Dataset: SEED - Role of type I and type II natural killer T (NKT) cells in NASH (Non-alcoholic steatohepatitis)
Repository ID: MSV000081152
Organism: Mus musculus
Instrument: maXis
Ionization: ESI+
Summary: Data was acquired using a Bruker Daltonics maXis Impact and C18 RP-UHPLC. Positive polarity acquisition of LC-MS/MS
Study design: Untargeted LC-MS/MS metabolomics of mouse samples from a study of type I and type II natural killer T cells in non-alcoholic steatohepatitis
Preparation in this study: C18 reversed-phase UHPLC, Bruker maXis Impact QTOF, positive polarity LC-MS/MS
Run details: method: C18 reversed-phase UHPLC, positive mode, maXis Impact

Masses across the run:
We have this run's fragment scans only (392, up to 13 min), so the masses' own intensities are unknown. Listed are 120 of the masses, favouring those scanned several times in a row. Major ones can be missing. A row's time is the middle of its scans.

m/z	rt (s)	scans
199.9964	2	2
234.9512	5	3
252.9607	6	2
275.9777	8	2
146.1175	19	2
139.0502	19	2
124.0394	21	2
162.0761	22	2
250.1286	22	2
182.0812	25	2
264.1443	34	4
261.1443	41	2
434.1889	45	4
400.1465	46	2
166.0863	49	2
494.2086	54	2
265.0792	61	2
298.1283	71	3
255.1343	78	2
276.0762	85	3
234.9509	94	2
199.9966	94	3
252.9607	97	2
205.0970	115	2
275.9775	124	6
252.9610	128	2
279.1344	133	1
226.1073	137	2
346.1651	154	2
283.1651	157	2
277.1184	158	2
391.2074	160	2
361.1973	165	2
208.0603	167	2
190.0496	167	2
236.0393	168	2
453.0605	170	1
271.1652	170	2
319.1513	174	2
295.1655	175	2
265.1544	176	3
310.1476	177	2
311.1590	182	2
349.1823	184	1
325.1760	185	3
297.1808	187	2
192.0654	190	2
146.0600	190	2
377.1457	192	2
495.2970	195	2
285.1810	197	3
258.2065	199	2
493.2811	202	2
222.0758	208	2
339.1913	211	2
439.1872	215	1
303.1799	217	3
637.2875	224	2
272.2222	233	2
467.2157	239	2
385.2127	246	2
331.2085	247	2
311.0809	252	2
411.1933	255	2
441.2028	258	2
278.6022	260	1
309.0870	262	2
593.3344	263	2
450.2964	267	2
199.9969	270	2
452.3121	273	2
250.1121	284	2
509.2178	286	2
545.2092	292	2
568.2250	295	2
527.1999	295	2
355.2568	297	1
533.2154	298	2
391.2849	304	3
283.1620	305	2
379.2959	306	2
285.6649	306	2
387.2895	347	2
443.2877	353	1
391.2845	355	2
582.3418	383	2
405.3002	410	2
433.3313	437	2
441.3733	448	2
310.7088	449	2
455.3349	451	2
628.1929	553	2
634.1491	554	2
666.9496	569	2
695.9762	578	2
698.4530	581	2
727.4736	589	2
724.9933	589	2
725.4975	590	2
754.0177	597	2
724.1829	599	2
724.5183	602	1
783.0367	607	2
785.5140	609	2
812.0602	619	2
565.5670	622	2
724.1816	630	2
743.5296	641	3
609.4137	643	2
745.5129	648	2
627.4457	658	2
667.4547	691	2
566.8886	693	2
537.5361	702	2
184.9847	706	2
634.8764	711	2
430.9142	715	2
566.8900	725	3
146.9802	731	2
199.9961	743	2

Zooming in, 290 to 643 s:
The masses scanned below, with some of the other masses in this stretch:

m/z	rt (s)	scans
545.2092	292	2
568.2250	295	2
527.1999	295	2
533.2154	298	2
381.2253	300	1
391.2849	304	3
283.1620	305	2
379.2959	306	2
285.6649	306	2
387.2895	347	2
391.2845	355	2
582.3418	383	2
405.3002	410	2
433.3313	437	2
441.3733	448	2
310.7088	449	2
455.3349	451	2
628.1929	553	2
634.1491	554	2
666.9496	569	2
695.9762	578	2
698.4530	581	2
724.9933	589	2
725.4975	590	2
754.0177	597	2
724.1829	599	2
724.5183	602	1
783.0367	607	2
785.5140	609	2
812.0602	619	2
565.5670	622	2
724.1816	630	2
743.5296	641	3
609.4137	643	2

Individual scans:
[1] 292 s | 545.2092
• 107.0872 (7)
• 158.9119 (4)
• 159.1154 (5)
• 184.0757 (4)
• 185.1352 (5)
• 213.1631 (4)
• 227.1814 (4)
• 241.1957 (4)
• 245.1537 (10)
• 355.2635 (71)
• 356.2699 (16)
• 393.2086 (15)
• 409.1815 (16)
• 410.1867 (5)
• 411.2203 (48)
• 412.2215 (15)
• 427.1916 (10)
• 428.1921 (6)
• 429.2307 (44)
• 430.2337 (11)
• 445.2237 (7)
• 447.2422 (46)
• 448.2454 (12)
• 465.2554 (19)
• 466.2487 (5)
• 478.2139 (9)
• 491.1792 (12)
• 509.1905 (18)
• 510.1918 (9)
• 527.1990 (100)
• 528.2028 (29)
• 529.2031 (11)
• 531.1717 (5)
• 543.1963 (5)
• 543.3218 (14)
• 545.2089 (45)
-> Losses from the precursor: H2O to 527.1990, 3 H2O to 491.1792.

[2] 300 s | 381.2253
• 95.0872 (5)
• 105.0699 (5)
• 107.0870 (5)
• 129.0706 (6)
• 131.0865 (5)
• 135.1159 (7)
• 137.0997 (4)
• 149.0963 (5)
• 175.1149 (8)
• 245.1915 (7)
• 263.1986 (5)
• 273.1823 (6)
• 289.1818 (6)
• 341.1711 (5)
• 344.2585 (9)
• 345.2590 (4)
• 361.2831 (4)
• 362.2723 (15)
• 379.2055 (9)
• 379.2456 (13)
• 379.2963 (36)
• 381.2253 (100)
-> By mass alone: 149.0963 C10H13O+, 105.0699 C8H9+.

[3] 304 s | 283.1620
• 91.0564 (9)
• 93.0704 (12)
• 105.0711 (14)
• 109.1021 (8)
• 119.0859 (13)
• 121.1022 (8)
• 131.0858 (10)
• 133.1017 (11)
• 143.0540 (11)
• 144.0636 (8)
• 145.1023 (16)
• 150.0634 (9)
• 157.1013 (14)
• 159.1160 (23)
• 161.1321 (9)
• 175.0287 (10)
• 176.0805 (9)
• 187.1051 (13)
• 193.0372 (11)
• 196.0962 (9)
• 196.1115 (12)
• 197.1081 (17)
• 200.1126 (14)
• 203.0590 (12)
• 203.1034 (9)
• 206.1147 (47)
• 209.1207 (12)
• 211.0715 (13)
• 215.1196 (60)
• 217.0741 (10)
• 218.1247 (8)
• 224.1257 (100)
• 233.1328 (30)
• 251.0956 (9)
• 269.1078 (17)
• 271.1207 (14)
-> No confident match or formula.

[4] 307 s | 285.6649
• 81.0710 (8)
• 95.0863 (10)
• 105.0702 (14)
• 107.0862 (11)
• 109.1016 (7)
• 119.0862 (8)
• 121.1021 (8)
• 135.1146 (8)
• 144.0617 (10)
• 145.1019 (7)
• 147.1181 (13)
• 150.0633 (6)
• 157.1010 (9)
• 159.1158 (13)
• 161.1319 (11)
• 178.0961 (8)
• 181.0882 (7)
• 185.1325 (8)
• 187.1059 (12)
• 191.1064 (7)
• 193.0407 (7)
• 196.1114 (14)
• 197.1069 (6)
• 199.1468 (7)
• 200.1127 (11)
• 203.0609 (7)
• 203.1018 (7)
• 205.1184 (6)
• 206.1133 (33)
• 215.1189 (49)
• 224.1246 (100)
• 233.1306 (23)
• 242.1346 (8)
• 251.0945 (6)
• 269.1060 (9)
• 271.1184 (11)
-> Unknown.

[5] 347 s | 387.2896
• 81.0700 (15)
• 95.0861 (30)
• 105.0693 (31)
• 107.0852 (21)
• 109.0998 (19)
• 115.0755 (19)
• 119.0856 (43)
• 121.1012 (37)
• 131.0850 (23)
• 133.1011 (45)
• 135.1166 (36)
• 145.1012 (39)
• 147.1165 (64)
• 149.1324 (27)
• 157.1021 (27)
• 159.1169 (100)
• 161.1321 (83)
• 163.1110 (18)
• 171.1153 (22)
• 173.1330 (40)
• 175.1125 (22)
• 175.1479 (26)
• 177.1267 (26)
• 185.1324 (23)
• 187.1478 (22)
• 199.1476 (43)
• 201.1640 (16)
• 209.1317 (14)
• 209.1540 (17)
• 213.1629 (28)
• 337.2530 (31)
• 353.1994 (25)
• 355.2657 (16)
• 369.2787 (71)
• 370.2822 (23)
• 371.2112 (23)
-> [M+H-2H2O]+ of C25H42O5; probably COC(=O)CCC(C)C1CCC2C3C(O)C(O)C4CC(O)CCC4(C)C3CCC12C or a near isomer. (p = 0.83). Class: Steroids and steroid derivatives.
Peak formulas, by exact mass:
81.0700 C6H9+
95.0861 C7H11+
105.0693 C8H9+
107.0852 C8H11+
115.0755 C6H11O2+
119.0856 C9H11+
121.1012 C9H13+
131.0850 C10H11+
133.1011 C10H13+
135.1166 C10H15+
145.1012 C11H13+
147.1165 C11H15+
149.1324 C11H17+
157.1021 C12H13+
159.1169 C12H15+
161.1321 C12H17+
163.1110 C11H15O+
173.1330 C13H17+
175.1125 C12H15O+
175.1479 C13H19+
177.1267 C12H17O+
185.1324 C14H17+
187.1478 C14H19+
199.1476 C15H19+
201.1640 C15H21+
209.1317 C16H17+
209.1540 C13H21O2+
337.2530 C24H33O+
369.2787 C25H37O2+ (H2O lost)
Chance of each structure:
COC(=O)CCC(C)C1CCC2C3C(O)C(O)C4CC(O)CCC4(C)C3CCC12C as [M+H-2H2O]+, p=23%
COC(=O)CCC(C)C1CCC2C3C(O)CC4(O)CC(O)CCC4(C)C3CCC12C as [M+H-2H2O]+, p=8%
COC(=O)CCC(C)C1CCC2C3CC(=O)C4CC(O)CCC4(C)C3CCC12C as [M+H-H2O]+, p=4%
not listed, p=65%

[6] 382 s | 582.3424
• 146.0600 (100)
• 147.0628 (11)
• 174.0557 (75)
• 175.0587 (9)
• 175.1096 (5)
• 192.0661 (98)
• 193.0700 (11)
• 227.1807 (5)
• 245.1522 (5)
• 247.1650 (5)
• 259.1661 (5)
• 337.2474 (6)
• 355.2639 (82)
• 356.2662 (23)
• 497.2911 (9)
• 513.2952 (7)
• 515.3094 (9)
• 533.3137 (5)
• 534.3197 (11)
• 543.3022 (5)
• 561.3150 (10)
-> Likely formula C34H47NO7 ([M+H]+, ion C34H48NO7+). This scan alone may not settle the call. (p = 0.84).
Peak formulas, by exact mass:
146.0600 C9H8NO+
174.0557 C10H8NO2+
192.0661 C10H10NO3+
355.2639 C24H35O2+
497.2911 C30H41O6+ (C4H7NO lost)
Chance of each structure for C34H47NO7 [M+H]+:
CC(CCC(=O)O)C1CCC2C3C(O)CC4CC(OC(=O)CC5C(=O)Nc6ccccc65)CCC4(C)C3CC(O)C12C (in silico), p=18%
not listed, p=82%

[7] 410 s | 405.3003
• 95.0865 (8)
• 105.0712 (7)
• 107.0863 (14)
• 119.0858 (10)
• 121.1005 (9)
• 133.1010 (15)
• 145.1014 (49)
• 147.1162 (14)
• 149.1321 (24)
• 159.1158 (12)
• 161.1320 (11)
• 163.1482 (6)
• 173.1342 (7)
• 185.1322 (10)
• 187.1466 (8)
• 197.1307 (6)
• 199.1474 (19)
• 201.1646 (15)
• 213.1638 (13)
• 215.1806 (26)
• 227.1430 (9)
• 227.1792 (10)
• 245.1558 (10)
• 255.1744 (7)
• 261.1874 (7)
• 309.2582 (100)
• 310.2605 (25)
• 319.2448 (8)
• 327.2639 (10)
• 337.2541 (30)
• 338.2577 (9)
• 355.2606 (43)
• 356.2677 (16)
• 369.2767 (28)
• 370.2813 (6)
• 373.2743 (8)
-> [M+H]+ of C25H40O4; best candidate, uncertain: methyl (3alpha)-3-hydroxy-12-oxocholan-24-oate, COC(=O)CCC(C)C1CCC2C3CCC4CC(O)CCC4(C)C3CC(=O)C12C. (p = 0.52). Class: Steroids and steroid derivatives.
Peak formulas, by exact mass:
95.0865 C7H11+
107.0863 C8H11+
119.0858 C9H11+
121.1005 C9H13+
133.1010 C10H13+
145.1014 C11H13+
147.1162 C11H15+
149.1321 C11H17+
161.1320 C12H17+
163.1482 C12H19+
185.1322 C14H17+
199.1474 C15H19+
201.1646 C15H21+
213.1638 C16H21+
215.1806 C16H23+
227.1792 C17H23+
309.2582 C23H33+
373.2743 C24H37O3+ (CH4O lost)
Chance of each structure for C25H40O4 [M+H]+:
methyl (3alpha)-3-hydroxy-12-oxocholan-24-oate, COC(=O)CCC(C)C1CCC2C3CCC4CC(O)CCC4(C)C3CC(=O)C12C, p=52%
COC1CCC2(C)C(CCC3C2CC(=O)C2(C)C(C(C)CCC(=O)O)CCC32)C1, p=9%
COC(=O)CCC(C)C1CCC2C3CCC4CCCCC4(C)C3C(O)C(=O)C12C, p=8%
COC(=O)CCC(C)C1CCC2C3C(=O)CC4CC(O)CCC4(C)C3CCC12C, p=4%
not listed, p=27%

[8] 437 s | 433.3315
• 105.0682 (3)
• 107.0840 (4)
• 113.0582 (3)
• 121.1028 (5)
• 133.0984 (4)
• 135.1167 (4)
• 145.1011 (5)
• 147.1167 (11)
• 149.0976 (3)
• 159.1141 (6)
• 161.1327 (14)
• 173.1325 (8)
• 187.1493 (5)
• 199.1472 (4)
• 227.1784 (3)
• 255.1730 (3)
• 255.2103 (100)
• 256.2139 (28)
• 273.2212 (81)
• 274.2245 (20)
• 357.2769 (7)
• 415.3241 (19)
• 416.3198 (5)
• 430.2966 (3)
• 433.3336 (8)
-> Ion formula probably C27H45O4+. The call may need more than this one scan. (p = 0.68).
Peak formulas, by exact mass:
145.1011 C11H13+
147.1167 C11H15+
161.1327 C12H17+
173.1325 C13H17+
187.1493 C14H19+
255.2103 C19H27+
273.2212 C19H29O+
433.3336 C27H45O4+ (precursor)
Chance of each structure for C27H44O4 [M+H]+:
Gitogenin, CC1CCC2(OC1)OC1CC3C4CCC5CC(O)C(O)CC5(C)C4CCC3(C)C1C2C, p=11%
CC1CCC2(OC1)OC1CC3C4CCC5C(O)C(O)CCC5(C)C4CCC3(C)C1C2C, p=7%
5beta-spirostan-1beta,3alpha-diol, CC1CCC2(OC1)OC1CC3C4CCC5CC(O)CC(O)C5(C)C4CCC3(C)C1C2C, p=5%
not listed, p=77%

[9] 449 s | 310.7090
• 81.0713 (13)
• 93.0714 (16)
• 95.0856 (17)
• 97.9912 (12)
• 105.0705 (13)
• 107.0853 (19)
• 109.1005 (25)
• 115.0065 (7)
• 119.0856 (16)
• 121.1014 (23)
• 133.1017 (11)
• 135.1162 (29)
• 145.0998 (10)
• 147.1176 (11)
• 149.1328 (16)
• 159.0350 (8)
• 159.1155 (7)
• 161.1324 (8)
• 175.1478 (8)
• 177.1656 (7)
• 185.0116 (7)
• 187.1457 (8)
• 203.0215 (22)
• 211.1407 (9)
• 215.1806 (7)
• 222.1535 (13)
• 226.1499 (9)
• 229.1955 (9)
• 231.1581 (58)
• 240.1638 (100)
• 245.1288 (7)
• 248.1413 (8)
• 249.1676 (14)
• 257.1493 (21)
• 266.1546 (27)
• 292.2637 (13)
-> By mass alone: 107.0853 C8H11+, 105.0705 C8H9+, 95.0856 C7H11+.

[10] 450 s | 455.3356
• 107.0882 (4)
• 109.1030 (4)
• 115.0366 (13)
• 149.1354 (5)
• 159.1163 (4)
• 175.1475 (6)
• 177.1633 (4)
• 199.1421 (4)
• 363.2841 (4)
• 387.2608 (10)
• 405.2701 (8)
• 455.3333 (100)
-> Ion formula probably C24H48NaO6+. This scan alone may not settle the call.

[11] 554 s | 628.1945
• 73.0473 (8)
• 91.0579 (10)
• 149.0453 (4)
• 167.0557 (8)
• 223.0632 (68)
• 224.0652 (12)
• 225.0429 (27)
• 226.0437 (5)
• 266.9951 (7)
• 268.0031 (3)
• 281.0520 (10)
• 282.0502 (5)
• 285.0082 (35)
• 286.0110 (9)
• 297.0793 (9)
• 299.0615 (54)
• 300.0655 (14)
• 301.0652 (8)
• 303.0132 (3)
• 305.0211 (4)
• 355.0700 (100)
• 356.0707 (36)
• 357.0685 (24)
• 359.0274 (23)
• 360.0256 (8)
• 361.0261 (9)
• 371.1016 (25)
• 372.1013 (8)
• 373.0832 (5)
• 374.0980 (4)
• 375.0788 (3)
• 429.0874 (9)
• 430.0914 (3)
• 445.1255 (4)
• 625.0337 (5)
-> Likely siloxane background ion. (p = 0.95)

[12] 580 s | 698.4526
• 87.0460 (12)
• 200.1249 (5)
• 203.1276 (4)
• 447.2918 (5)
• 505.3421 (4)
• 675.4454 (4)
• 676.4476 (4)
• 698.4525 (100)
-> Likely siloxane background ion. This scan alone may not settle the call. (p = 0.93)

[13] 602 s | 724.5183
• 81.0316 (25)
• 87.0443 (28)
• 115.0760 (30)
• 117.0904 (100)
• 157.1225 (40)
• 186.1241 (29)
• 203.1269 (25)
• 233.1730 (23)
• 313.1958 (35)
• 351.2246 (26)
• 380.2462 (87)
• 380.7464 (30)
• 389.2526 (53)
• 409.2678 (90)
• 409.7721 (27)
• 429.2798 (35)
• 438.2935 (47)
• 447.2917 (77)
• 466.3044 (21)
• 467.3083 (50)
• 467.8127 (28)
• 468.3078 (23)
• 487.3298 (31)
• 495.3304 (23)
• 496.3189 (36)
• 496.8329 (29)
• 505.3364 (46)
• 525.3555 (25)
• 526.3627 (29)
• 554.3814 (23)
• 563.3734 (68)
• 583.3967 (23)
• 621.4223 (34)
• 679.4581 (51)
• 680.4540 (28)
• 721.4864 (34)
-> By mass alone: 157.1225 C9H17O2+, 87.0443 C4H7O2+.

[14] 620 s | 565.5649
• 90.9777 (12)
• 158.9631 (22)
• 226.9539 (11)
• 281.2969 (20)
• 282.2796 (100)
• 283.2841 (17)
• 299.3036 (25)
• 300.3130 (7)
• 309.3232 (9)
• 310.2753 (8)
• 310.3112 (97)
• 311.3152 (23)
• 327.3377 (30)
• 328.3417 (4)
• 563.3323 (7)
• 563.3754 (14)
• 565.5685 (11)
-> Ion formula probably C36H73N2O2+. The call may need more than this one scan. (p = 0.71).
Peak formulas, by exact mass:
282.2796 C18H36NO+
310.2753 C19H36NO2+
310.3112 C20H40NO+
327.3377 C20H43N2O+
565.5685 C36H73N2O2+ (precursor)
Chance of each structure for C36H72N2O2 [M+H]+:
N-[2-(hexadecanoylamino)ethyl]octadecanamide, CCCCCCCCCCCCCCCCCC(=O)NCCNC(=O)CCCCCCCCCCCCCCC, p=10%
CCCCCCCCCCCCCCCC(=O)NCCN(CC)C(=O)CCCCCCCCCCCCCCC (in silico), p=4%
not listed, p=86%

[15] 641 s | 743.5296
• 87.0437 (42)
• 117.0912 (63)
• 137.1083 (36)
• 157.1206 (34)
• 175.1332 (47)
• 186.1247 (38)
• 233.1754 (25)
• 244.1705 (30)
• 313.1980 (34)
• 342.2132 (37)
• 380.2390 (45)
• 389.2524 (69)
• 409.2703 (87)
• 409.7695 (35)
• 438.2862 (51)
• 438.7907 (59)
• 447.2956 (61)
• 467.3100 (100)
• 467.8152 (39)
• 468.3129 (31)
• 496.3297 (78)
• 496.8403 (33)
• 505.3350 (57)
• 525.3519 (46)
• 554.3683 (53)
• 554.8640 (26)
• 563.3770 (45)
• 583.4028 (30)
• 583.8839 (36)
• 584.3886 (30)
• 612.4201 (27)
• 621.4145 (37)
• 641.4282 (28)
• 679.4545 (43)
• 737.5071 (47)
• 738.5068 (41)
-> By mass alone: 117.0912 C6H13O2+, 87.0437 C4H7O2+.

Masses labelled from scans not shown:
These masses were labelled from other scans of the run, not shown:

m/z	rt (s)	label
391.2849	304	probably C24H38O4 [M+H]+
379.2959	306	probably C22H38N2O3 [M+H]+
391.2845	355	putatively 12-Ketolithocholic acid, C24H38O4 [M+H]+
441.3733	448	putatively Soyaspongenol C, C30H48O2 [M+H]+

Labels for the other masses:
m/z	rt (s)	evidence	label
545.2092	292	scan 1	unlabelled
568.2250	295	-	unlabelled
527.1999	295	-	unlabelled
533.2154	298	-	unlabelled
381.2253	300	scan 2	unlabelled
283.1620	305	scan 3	unlabelled
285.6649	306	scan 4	unlabelled
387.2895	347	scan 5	likely COC(=O)CCC(C)C1CCC2C3C(O)C(O)C4CC(O)CCC4(C)C3CCC12C or an isomer, C25H42O5 [M+H-2H2O]+
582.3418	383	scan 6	probably C34H47NO7 [M+H]+
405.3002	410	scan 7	tentatively methyl (3alpha)-3-hydroxy-12-oxocholan-24-oate, C25H40O4 [M+H]+
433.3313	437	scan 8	tentatively C27H45O4+
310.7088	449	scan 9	unlabelled
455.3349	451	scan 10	tentatively C24H48NaO6+
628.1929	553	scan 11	probably a siloxane background ion
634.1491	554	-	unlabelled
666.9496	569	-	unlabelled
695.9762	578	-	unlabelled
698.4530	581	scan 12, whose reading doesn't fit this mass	unlabelled
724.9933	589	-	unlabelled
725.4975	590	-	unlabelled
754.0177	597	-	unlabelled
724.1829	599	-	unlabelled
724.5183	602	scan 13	unlabelled
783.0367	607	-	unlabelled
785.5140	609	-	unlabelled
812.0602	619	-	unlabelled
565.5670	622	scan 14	tentatively C36H73N2O2+
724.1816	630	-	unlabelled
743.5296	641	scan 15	unlabelled
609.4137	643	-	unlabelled